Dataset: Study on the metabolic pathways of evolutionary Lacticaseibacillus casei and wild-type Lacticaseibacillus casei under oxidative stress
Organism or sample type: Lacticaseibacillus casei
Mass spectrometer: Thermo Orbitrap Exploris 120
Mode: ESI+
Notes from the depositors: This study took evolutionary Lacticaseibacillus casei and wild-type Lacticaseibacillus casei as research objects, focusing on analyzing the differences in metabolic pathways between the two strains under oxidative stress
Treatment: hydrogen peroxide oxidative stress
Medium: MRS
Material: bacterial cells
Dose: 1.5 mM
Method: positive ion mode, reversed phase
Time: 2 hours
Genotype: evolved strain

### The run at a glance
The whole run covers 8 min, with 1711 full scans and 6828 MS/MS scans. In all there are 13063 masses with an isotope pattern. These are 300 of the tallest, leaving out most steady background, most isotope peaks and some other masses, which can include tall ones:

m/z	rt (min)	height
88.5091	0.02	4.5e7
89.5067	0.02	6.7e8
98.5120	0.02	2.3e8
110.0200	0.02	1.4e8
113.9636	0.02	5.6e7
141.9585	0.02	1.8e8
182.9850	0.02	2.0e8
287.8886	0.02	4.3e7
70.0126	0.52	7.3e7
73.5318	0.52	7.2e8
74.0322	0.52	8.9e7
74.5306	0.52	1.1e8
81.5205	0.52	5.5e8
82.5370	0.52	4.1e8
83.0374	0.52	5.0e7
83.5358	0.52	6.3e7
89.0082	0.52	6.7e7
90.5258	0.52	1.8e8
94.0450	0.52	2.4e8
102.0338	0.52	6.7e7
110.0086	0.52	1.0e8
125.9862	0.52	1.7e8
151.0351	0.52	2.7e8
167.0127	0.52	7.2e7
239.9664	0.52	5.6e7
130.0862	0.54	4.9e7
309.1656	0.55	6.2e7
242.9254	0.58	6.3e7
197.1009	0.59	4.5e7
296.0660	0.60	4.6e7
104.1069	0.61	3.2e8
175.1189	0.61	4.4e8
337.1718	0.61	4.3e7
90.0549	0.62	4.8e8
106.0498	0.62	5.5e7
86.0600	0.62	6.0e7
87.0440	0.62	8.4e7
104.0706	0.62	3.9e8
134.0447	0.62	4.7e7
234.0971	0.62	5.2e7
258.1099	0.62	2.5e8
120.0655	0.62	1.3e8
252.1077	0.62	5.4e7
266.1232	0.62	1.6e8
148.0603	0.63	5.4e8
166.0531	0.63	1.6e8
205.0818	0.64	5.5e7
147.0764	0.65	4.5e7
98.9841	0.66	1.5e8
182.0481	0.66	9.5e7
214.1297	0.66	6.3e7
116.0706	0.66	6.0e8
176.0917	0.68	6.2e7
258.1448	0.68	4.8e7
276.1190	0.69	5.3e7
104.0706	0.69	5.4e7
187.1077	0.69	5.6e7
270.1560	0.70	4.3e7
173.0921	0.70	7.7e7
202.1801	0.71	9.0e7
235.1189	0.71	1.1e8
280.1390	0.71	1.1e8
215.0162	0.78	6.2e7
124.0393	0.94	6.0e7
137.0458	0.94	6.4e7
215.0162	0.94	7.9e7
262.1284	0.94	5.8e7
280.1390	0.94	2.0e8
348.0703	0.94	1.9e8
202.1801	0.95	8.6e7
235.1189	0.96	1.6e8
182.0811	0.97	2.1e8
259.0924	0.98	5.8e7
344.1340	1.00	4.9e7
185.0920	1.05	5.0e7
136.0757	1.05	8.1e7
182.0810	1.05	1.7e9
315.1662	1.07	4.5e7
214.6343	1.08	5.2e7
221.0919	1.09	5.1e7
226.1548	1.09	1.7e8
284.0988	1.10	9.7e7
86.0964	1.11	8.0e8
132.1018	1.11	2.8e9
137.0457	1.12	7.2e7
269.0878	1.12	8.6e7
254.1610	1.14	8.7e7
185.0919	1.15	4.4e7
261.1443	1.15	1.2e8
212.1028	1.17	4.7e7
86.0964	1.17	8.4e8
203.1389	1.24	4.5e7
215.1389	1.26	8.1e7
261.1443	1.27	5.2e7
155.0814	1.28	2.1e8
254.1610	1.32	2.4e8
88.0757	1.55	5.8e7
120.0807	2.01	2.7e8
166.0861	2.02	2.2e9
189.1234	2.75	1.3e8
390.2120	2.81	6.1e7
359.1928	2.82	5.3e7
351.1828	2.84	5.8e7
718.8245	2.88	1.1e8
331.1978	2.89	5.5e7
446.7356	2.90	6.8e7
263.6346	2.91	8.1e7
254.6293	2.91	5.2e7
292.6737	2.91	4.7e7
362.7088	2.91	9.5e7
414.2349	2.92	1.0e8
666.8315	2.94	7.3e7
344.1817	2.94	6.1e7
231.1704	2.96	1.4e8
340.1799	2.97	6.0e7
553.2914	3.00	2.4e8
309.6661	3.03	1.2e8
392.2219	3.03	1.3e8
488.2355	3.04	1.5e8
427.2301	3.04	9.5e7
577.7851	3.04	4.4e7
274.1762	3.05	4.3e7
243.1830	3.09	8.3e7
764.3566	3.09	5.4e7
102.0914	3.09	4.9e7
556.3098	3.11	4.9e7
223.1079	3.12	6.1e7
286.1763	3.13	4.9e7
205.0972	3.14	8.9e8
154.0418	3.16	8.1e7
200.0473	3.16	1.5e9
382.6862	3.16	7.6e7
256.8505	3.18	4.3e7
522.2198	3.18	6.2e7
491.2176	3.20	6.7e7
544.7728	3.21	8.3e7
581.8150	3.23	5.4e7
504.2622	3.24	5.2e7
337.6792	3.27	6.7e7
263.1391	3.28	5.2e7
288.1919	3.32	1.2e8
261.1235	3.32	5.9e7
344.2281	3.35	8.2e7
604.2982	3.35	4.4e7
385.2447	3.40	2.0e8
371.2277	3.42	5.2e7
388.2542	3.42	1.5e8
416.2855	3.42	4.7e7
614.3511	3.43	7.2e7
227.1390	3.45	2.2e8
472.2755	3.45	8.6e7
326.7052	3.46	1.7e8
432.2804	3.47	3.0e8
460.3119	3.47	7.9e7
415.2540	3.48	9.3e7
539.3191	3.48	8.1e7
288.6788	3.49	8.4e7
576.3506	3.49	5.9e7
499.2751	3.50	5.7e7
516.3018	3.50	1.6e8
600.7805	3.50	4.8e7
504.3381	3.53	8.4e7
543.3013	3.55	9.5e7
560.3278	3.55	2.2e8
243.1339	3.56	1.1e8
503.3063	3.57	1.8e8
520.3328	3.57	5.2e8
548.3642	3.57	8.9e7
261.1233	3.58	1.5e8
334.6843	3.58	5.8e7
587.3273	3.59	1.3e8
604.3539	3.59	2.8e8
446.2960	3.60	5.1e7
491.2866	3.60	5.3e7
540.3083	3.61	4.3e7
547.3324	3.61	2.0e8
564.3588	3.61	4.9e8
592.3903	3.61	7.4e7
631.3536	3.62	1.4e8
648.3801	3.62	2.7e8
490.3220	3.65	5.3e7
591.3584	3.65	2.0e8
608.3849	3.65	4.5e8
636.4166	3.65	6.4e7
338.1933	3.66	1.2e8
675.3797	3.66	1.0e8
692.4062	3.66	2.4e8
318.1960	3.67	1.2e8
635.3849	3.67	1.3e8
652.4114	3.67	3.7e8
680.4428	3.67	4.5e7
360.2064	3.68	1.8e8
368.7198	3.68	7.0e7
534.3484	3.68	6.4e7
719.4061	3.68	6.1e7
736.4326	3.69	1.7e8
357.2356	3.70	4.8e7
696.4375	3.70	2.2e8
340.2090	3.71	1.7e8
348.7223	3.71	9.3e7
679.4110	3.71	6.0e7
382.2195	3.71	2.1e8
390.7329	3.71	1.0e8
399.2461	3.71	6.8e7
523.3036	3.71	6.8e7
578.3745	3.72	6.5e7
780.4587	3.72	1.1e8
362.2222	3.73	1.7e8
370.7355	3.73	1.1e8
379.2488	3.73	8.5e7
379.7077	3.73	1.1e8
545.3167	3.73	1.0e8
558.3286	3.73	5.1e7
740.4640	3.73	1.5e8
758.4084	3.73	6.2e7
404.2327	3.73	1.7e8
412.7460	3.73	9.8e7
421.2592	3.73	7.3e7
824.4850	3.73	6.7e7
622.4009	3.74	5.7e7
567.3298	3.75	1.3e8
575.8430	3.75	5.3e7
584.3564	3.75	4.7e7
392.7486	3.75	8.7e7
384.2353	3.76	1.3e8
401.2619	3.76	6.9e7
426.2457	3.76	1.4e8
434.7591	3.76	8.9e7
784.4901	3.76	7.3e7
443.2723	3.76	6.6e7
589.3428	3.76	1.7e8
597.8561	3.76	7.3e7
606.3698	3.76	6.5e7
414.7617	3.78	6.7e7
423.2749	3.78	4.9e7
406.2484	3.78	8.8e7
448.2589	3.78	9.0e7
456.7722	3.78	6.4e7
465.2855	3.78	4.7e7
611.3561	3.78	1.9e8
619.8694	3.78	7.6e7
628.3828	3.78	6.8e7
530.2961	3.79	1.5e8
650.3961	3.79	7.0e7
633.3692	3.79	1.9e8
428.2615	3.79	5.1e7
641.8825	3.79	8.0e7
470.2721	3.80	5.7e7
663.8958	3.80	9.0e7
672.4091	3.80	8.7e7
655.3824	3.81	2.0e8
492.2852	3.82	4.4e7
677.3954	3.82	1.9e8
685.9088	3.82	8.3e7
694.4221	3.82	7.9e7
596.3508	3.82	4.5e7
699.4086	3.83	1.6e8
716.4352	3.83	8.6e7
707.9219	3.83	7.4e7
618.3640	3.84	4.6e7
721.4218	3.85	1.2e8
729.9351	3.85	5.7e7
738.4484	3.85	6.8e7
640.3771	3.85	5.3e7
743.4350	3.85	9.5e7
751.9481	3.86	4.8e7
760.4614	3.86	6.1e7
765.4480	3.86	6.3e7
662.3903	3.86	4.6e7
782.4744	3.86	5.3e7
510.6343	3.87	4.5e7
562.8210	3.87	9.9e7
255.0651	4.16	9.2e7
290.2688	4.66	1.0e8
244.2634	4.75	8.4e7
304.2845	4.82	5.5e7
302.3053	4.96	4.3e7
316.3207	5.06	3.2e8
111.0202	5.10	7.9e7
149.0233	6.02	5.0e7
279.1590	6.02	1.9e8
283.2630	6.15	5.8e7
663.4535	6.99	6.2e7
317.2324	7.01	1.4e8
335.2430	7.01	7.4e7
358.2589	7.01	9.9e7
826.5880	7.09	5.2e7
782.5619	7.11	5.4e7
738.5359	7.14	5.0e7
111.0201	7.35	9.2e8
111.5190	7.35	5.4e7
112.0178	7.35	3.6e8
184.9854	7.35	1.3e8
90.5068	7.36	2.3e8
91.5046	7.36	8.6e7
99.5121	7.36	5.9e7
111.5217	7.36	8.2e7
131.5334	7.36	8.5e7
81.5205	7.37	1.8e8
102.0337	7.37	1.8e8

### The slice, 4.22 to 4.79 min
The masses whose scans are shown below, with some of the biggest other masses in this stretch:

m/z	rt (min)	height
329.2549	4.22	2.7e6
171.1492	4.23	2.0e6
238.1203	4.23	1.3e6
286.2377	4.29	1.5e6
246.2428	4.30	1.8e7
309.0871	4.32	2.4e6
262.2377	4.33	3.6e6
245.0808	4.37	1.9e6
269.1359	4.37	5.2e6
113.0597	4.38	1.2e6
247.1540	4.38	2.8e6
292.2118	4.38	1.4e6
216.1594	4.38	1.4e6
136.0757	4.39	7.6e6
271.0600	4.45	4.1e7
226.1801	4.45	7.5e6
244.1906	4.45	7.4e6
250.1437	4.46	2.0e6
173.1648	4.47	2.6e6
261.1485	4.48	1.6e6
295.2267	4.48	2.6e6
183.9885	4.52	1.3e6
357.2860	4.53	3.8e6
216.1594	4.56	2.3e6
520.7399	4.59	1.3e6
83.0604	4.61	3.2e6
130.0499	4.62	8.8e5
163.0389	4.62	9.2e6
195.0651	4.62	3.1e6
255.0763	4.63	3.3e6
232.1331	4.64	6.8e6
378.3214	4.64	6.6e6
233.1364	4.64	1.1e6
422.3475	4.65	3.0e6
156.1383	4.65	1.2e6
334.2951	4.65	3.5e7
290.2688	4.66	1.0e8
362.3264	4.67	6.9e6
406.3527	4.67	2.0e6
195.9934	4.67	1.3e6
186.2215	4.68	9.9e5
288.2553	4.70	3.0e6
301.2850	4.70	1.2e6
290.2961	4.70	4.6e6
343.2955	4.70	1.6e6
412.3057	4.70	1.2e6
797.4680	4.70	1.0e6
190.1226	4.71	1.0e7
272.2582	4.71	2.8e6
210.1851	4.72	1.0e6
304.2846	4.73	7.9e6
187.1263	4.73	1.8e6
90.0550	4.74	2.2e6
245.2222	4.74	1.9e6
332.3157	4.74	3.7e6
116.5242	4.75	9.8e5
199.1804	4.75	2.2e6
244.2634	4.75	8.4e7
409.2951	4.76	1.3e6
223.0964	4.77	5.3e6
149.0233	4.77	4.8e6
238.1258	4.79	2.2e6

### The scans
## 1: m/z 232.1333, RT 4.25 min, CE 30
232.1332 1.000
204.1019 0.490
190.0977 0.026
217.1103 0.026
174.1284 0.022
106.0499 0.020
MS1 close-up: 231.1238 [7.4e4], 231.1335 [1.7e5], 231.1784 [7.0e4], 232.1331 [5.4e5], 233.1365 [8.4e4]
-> The ion is C14H18NO2+.
Assigned peaks: m/z 174.1284 C12H16N+ loss of C2H2O2; m/z 204.1019 C12H14NO2+ loss of C2H4; m/z 232.1332 C14H18NO2+ precursor

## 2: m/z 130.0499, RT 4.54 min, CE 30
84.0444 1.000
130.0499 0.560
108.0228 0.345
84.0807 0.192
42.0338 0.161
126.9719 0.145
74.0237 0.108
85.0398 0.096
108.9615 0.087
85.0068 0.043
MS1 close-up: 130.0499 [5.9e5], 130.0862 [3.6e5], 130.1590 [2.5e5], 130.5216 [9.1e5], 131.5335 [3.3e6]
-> Tentatively Pyroglutamic acid, O=C1CCC(C(=O)O)N1 (C5H7NO3, [M+H]+). The spectrum may be mixed.
Candidates for C5H7NO3 [M+H]+, with the chance of each: Pyroglutamic acid, O=C1CCC(C(=O)O)N1: 59%; other: 41%
Assigned peaks: m/z 42.0338 C2H4N+ loss of C3H4O3; m/z 74.0237 C2H4NO2+ loss of C3H4O; m/z 84.0444 C4H6NO+ loss of CH2O2; m/z 130.0499 C5H8NO3+ precursor

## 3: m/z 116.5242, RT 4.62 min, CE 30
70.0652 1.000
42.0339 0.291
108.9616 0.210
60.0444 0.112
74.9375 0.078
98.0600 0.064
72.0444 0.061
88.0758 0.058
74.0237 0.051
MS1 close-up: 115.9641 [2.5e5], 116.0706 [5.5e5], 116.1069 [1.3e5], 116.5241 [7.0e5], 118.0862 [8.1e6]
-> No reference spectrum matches. Formula: undetermined. The spectrum may be mixed.

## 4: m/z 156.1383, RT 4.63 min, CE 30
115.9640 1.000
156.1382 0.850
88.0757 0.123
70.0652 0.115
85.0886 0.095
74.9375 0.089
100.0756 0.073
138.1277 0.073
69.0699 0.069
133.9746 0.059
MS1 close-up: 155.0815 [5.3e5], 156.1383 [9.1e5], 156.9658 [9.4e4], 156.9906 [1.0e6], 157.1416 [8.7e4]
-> C9H18NO+; most likely C9H17NO as [M+H]+. No structure assigned.

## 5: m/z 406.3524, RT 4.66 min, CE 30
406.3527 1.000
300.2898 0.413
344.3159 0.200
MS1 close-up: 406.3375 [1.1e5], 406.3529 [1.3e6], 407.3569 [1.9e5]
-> The ion is C22H48NO5+.
Assigned peaks: m/z 300.2898 C18H38NO2+ loss of C4H10O3; m/z 344.3159 C20H42NO3+ loss of C2H6O2; m/z 406.3527 C22H48NO5+ precursor

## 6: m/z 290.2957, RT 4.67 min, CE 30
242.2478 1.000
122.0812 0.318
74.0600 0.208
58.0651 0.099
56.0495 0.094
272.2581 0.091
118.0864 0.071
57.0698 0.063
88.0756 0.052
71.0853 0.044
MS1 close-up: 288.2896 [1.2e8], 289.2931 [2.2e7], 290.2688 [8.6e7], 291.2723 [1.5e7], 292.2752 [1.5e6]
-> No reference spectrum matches. Formula: undetermined. By mass alone: 88.0756 C4H10NO+, 74.0600 C3H8NO+, 58.0651 C3H8N+, 57.0698 C4H9+, 56.0495 C3H6N+. The spectrum may be mixed.

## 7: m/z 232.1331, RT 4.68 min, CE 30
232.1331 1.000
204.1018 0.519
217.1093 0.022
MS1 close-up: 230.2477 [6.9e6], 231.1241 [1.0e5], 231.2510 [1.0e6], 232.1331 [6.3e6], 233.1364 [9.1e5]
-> The ion is C14H18NO2+.
Assigned peaks: m/z 204.1018 C12H14NO2+ loss of C2H4; m/z 232.1331 C14H18NO2+ precursor

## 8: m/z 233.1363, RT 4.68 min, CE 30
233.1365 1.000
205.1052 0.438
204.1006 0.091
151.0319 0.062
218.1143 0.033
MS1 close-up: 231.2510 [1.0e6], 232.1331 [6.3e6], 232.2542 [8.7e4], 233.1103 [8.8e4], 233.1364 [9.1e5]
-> The ion is C14H18NO2+. The selected precursor is its M+1 isotope peak.

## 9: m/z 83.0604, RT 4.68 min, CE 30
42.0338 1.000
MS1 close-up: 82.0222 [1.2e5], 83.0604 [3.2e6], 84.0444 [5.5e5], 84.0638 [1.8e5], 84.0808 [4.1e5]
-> The ion is C4H7N2+.
Assigned peaks: m/z 42.0338 C2H4N+ loss of C2H3N

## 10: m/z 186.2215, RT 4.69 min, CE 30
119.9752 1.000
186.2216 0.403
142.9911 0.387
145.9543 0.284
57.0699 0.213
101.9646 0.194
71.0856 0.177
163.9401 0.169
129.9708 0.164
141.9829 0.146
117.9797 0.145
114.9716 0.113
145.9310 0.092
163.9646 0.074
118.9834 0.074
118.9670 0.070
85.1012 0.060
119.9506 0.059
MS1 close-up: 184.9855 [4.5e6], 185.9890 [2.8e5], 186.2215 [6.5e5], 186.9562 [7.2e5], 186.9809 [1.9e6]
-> The ion is C12H28N+. Some main peaks are unassigned, so the spectrum may be mixed. The spectrum may be mixed.

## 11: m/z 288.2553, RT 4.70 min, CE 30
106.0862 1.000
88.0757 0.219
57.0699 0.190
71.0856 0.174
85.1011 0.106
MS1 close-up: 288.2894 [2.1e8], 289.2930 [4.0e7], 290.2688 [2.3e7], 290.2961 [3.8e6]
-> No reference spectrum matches. Formula: undetermined. By mass alone: 106.0862 C4H12NO2+, 88.0757 C4H10NO+, 85.1011 C6H13+, 71.0856 C5H11+, 57.0699 C4H9+. The spectrum may be mixed.

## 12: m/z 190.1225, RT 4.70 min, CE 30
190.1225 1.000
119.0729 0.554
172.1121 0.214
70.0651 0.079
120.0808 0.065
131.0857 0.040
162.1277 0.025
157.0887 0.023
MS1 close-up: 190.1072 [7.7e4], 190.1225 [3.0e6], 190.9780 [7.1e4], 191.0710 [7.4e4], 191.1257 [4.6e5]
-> The ion is C12H16NO+.
Candidates for C12H17NO2 [M+H-H2O]+, with the chance of each: CC(=O)C(C)NCC(O)c1ccccc1 (in silico): 16%; other: 84%
Assigned peaks: m/z 70.0651 C4H8N+ loss of C8H8O; m/z 119.0729 C8H9N+•; m/z 120.0808 C8H10N+ loss of C4H6O; m/z 131.0857 C10H11+ loss of C2H5NO; m/z 162.1277 C11H16N+ loss of CO; m/z 172.1121 C12H14N+ loss of H2O; m/z 190.1225 C12H16NO+ precursor

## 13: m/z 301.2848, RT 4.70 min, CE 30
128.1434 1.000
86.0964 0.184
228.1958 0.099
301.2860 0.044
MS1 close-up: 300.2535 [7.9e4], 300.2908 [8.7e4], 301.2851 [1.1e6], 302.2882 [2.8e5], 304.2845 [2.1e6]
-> C17H37N2O2+; most likely C17H36N2O2 as [M+H]+. No structure assigned.
Assigned peaks: m/z 86.0964 C5H12N+; m/z 128.1434 C8H18N+ loss of C9H19NO2; m/z 228.1958 C13H26NO2+ loss of C4H11N; m/z 301.2860 C17H37N2O2+ precursor

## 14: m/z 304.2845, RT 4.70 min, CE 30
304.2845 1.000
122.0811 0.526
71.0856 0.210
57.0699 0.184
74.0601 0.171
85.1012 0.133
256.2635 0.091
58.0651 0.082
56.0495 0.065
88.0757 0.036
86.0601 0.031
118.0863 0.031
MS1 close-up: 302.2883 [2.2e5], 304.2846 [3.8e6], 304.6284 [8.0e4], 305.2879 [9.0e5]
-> The ion is C17H38NO3+.
Assigned peaks: m/z 56.0495 C3H6N+; m/z 57.0699 C4H9+; m/z 58.0651 C3H8N+; m/z 71.0856 C5H11+; m/z 74.0601 C3H8NO+; m/z 85.1012 C6H13+; m/z 86.0601 C4H8NO+; m/z 88.0757 C4H10NO+; m/z 118.0863 C5H12NO2+ loss of C12H26O; m/z 122.0811 C4H12NO3+ loss of C13H26; m/z 256.2635 C16H34NO+ loss of CH4O2; m/z 304.2845 C17H38NO3+ precursor

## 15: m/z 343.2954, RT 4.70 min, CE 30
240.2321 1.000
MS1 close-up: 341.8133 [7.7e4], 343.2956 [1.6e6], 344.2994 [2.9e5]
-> The ion is C19H39N2O3+.
Assigned peaks: m/z 240.2321 C15H30NO+ loss of C4H9NO2

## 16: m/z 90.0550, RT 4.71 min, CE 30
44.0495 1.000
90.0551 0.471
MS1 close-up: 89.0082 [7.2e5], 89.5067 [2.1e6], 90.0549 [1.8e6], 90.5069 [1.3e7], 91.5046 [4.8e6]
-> C3H8NO2+; most likely C3H7NO2 as [M+H]+. No structure assigned. This scan alone may not settle the call. The spectrum may be mixed.
Candidates for C3H7NO2 [M+H]+, with the chance of each: Sarcosine, CNCC(=O)O: 31%; other: 69%
Assigned peaks: m/z 44.0495 C2H6N+ loss of CH2O2; m/z 90.0551 C3H8NO2+ precursor

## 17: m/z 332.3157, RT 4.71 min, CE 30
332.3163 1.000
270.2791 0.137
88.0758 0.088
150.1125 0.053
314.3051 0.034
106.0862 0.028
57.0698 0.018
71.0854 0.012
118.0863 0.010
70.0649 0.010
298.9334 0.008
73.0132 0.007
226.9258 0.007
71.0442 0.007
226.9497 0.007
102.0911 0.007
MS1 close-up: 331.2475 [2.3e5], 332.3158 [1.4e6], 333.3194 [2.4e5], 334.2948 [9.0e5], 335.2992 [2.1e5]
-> C19H42NO3+; most likely C19H41NO3 as [M+H]+. No structure assigned.
Candidates for C19H41NO3 [M+H]+, with the chance of each: CCCCCCCCCCCCCN(CCO)CCOCCO (in silico): 20%; other: 80%
Assigned peaks: m/z 57.0698 C4H9+; m/z 70.0649 C4H8N+; m/z 71.0854 C5H11+; m/z 88.0758 C4H10NO+; m/z 102.0911 C5H12NO+; m/z 106.0862 C4H12NO2+; m/z 118.0863 C5H12NO2+; m/z 150.1125 C6H16NO3+ loss of C13H26; m/z 270.2791 C17H36NO+ loss of C2H6O2; m/z 314.3051 C19H40NO2+ loss of H2O; m/z 332.3163 C19H42NO3+ precursor

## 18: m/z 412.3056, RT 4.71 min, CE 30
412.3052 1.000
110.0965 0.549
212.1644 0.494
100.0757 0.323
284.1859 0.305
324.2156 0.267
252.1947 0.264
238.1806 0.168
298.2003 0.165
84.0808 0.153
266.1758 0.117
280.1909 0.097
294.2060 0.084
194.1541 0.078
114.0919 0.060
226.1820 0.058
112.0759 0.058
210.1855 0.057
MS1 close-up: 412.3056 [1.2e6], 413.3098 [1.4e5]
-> Best ion formula, uncertain: C23H42NO5+.
Assigned peaks: m/z 84.0808 C5H10N+; m/z 100.0757 C5H10NO+; m/z 110.0965 C7H12N+; m/z 112.0759 C6H10NO+; m/z 114.0919 C6H12NO+; m/z 194.1541 C12H20NO+; m/z 210.1855 C13H24NO+; m/z 212.1644 C12H22NO2+; m/z 238.1806 C14H24NO2+ loss of C9H18O3; m/z 266.1758 C15H24NO3+ loss of C8H18O2; m/z 280.1909 C16H26NO3+ loss of C7H16O2; m/z 284.1859 C15H26NO4+ loss of C8H16O; m/z 294.2060 C17H28NO3+ loss of C6H14O2; m/z 298.2003 C16H28NO4+ loss of C7H14O; m/z 412.3052 C23H42NO5+ precursor

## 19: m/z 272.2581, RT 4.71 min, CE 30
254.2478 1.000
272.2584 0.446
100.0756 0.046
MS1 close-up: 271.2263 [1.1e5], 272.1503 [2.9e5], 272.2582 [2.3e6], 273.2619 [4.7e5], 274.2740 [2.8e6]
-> C16H34NO2+; most likely C16H33NO2 as [M+H]+. No structure assigned.
Candidates for C16H33NO2 [M+H]+, with the chance of each: CCCCCCCCCCCCN1CCOC(O)C1 (in silico): 11%; other: 89%
Assigned peaks: m/z 100.0756 C5H10NO+ loss of C11H24O; m/z 254.2478 C16H32NO+ loss of H2O; m/z 272.2584 C16H34NO2+ precursor

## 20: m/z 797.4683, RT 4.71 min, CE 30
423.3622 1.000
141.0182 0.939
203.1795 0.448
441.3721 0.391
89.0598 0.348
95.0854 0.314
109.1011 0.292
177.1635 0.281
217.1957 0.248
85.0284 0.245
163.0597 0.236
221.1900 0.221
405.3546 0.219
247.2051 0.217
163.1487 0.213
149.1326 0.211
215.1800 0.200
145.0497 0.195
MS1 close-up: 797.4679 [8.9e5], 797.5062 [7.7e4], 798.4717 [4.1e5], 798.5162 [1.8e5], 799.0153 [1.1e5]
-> Tentatively Soyasaponin III, CC1(C)CC(O)C2(C)CCC3(C)C(=CCC4C5(C)CCC(OC6OC(C(=O)O)C(O)C(O)C6OC6OC(CO)C(O)C(O)C6O)C(C)(CO)C5CCC43C)C2C1 or a related isomer (C42H68O14, [M+H]+).
Candidates for C42H68O14 [M+H]+, with the chance of each: Soyasaponin III, CC1(C)CC(O)C2(C)CCC3(C)C(=CCC4C5(C)CCC(OC6OC(C(=O)O)C(O)C(O)C6OC6OC(CO)C(O)C(O)C6O)C(C)(CO)C5CCC43C)C2C1: 29%; other: 71%
Assigned peaks: m/z 85.0284 C4H5O2+; m/z 89.0598 C4H9O2+; m/z 95.0854 C7H11+; m/z 109.1011 C8H13+; m/z 141.0182 C6H5O4+; m/z 145.0497 C6H9O4+; m/z 149.1326 C11H17+; m/z 163.0597 C6H11O5+; m/z 163.1487 C12H19+; m/z 177.1635 C13H21+; m/z 203.1795 C15H23+; m/z 215.1800 C16H23+; m/z 217.1957 C16H25+; m/z 221.1900 C15H25O+; m/z 247.2051 C17H27O+; m/z 423.3622 C30H47O+; m/z 441.3721 C30H49O2+

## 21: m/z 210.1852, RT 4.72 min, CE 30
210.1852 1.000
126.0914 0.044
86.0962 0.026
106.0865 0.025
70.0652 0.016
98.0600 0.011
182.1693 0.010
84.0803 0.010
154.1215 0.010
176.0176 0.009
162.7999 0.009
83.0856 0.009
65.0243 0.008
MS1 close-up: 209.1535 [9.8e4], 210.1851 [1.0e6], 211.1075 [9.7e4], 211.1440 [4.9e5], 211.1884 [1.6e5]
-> Appears at about the same time as scan 18, which has this ion among its fragments, so it may be a piece formed before the scan. From this scan alone: The ion is C13H24NO+.
Assigned peaks: m/z 70.0652 C4H8N+ loss of C9H16O; m/z 83.0856 C6H11+ loss of C7H13NO; m/z 84.0803 C5H10N+ loss of C8H14O; m/z 86.0962 C5H12N+ loss of C8H12O; m/z 98.0600 C5H8NO+ loss of C8H16; m/z 126.0914 C7H12NO+ loss of C6H12; m/z 210.1852 C13H24NO+ precursor

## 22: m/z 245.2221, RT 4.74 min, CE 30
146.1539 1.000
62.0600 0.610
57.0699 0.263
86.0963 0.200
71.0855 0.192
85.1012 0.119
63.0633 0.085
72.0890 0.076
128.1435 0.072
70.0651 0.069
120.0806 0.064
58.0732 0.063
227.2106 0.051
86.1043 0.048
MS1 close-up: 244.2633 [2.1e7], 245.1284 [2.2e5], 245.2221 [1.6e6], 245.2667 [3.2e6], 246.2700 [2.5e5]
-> The ion is C13H29N2O2+. This ion alone may not settle the call.
Assigned peaks: m/z 57.0699 C4H9+ loss of C9H20N2O2; m/z 62.0600 C2H8NO+ loss of C11H21NO; m/z 70.0651 C4H8N+ loss of C9H21NO2; m/z 71.0855 C5H11+ loss of C8H18N2O2; m/z 85.1012 C6H13+ loss of C7H16N2O2; m/z 86.0963 C5H12N+ loss of C8H17NO2; m/z 120.0806 C8H10N+; m/z 128.1435 C8H18N+ loss of C5H11NO2; m/z 146.1539 C8H20NO+ loss of C5H9NO

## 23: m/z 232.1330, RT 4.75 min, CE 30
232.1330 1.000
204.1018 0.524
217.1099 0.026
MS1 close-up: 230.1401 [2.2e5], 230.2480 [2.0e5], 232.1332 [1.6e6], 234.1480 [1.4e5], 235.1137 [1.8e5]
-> The ion is C14H18NO2+.
Assigned peaks: m/z 204.1018 C12H14NO2+ loss of C2H4; m/z 232.1330 C14H18NO2+ precursor

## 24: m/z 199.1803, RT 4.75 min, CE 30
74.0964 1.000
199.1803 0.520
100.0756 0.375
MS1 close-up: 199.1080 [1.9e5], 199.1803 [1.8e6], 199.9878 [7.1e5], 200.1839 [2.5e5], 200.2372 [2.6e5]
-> C11H23N2O+; most likely C11H22N2O as [M+H]+. No structure assigned.
Candidates for C11H22N2O [M+H]+, with the chance of each: 3-cyclohexyl-1,1-diethylurea, CCN(CC)C(=O)NC1CCCCC1: 20%; other: 80%
Assigned peaks: m/z 74.0964 C4H12N+ loss of C7H11NO; m/z 100.0756 C5H10NO+ loss of C6H13N; m/z 199.1803 C11H23N2O+ precursor

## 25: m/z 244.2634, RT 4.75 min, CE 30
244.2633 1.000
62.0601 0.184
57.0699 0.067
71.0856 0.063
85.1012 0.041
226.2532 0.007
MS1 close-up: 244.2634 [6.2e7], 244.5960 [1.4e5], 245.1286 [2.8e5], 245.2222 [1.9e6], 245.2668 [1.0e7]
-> C15H34NO+; most likely C15H33NO as [M+H]+. No structure assigned.
Candidates for C15H33NO [M+H]+, with the chance of each: 2-(tridecan-2-ylamino)ethanol, CCCCCCCCCCCC(C)NCCO: 16%; other: 84%
Assigned peaks: m/z 57.0699 C4H9+ loss of C11H25NO; m/z 62.0601 C2H8NO+ loss of C13H26; m/z 71.0856 C5H11+ loss of C10H23NO; m/z 85.1012 C6H13+ loss of C9H21NO; m/z 226.2532 C15H32N+ loss of H2O; m/z 244.2633 C15H34NO+ precursor

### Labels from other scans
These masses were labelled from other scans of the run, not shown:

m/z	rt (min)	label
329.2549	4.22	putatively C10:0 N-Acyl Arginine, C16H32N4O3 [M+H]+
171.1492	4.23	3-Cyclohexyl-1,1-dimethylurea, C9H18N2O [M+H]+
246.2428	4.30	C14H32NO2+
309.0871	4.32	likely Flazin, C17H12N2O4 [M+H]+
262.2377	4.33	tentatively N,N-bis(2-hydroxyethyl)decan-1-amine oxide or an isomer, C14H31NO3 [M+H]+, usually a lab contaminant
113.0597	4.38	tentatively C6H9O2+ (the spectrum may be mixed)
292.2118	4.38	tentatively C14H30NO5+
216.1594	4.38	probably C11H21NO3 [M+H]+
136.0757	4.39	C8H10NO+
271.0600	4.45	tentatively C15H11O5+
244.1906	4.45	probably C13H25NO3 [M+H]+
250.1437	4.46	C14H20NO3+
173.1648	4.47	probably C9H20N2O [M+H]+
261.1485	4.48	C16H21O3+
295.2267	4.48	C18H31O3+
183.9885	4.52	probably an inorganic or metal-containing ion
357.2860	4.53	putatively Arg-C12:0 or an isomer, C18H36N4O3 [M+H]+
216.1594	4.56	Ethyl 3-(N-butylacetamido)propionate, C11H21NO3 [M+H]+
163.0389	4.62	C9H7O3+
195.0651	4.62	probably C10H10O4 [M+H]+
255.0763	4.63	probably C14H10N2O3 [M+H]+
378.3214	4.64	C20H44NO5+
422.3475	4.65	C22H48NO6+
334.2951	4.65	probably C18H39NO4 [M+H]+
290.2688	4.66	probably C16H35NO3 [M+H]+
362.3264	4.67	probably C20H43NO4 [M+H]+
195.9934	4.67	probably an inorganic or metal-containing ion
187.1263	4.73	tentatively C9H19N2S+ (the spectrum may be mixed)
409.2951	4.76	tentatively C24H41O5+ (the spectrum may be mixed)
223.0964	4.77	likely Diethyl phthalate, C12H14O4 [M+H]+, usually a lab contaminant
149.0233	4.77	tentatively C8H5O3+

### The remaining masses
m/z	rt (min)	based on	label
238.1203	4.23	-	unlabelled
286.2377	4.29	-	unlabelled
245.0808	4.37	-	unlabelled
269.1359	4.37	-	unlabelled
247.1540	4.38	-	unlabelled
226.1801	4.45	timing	probably [M+H-H2O]+ of the molecule that gives 244.1906 (C13H25NO3)
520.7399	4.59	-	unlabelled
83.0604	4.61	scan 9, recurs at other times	C4H7N2+ (perhaps background, or a peak's tail)
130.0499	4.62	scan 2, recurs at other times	tentatively Pyroglutamic acid, C5H7NO3 [M+H]+ (the spectrum may be mixed) (perhaps background, or a peak's tail)
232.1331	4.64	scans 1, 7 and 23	C14H18NO2+
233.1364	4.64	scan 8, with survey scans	probably an isotope peak of 232.1331
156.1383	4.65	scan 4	probably C9H17NO [M+H]+
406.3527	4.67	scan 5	C22H48NO5+
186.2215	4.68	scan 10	probably C12H28N+ (the spectrum may be mixed)
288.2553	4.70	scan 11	unlabelled
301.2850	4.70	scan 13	probably C17H36N2O2 [M+H]+
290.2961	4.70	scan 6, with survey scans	probably an isotope peak of 288.2895
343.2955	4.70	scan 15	C19H39N2O3+
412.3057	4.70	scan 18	tentatively C23H42NO5+
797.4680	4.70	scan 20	tentatively Soyasaponin III or an isomer, C42H68O14 [M+H]+
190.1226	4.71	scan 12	C12H16NO+
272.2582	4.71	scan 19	probably C16H33NO2 [M+H]+
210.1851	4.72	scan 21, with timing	C13H24NO+, probably an in-source fragment of the molecule that gives 412.3057 (tentatively C23H42NO5+)
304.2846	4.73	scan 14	C17H38NO3+
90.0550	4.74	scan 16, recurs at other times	probably C3H7NO2 [M+H]+ (the spectrum may be mixed) (perhaps background, or a peak's tail)
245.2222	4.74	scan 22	probably C13H29N2O2+
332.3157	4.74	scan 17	probably C19H41NO3 [M+H]+
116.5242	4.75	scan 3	unlabelled
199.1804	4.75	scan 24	probably C11H22N2O [M+H]+
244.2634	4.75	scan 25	probably C15H33NO [M+H]+
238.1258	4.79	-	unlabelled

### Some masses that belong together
- At 4.45 min, 2 masses probably come from one molecule, C13H25NO3: 244.1906 [M+H]+ and 226.1801 [M+H-H2O]+.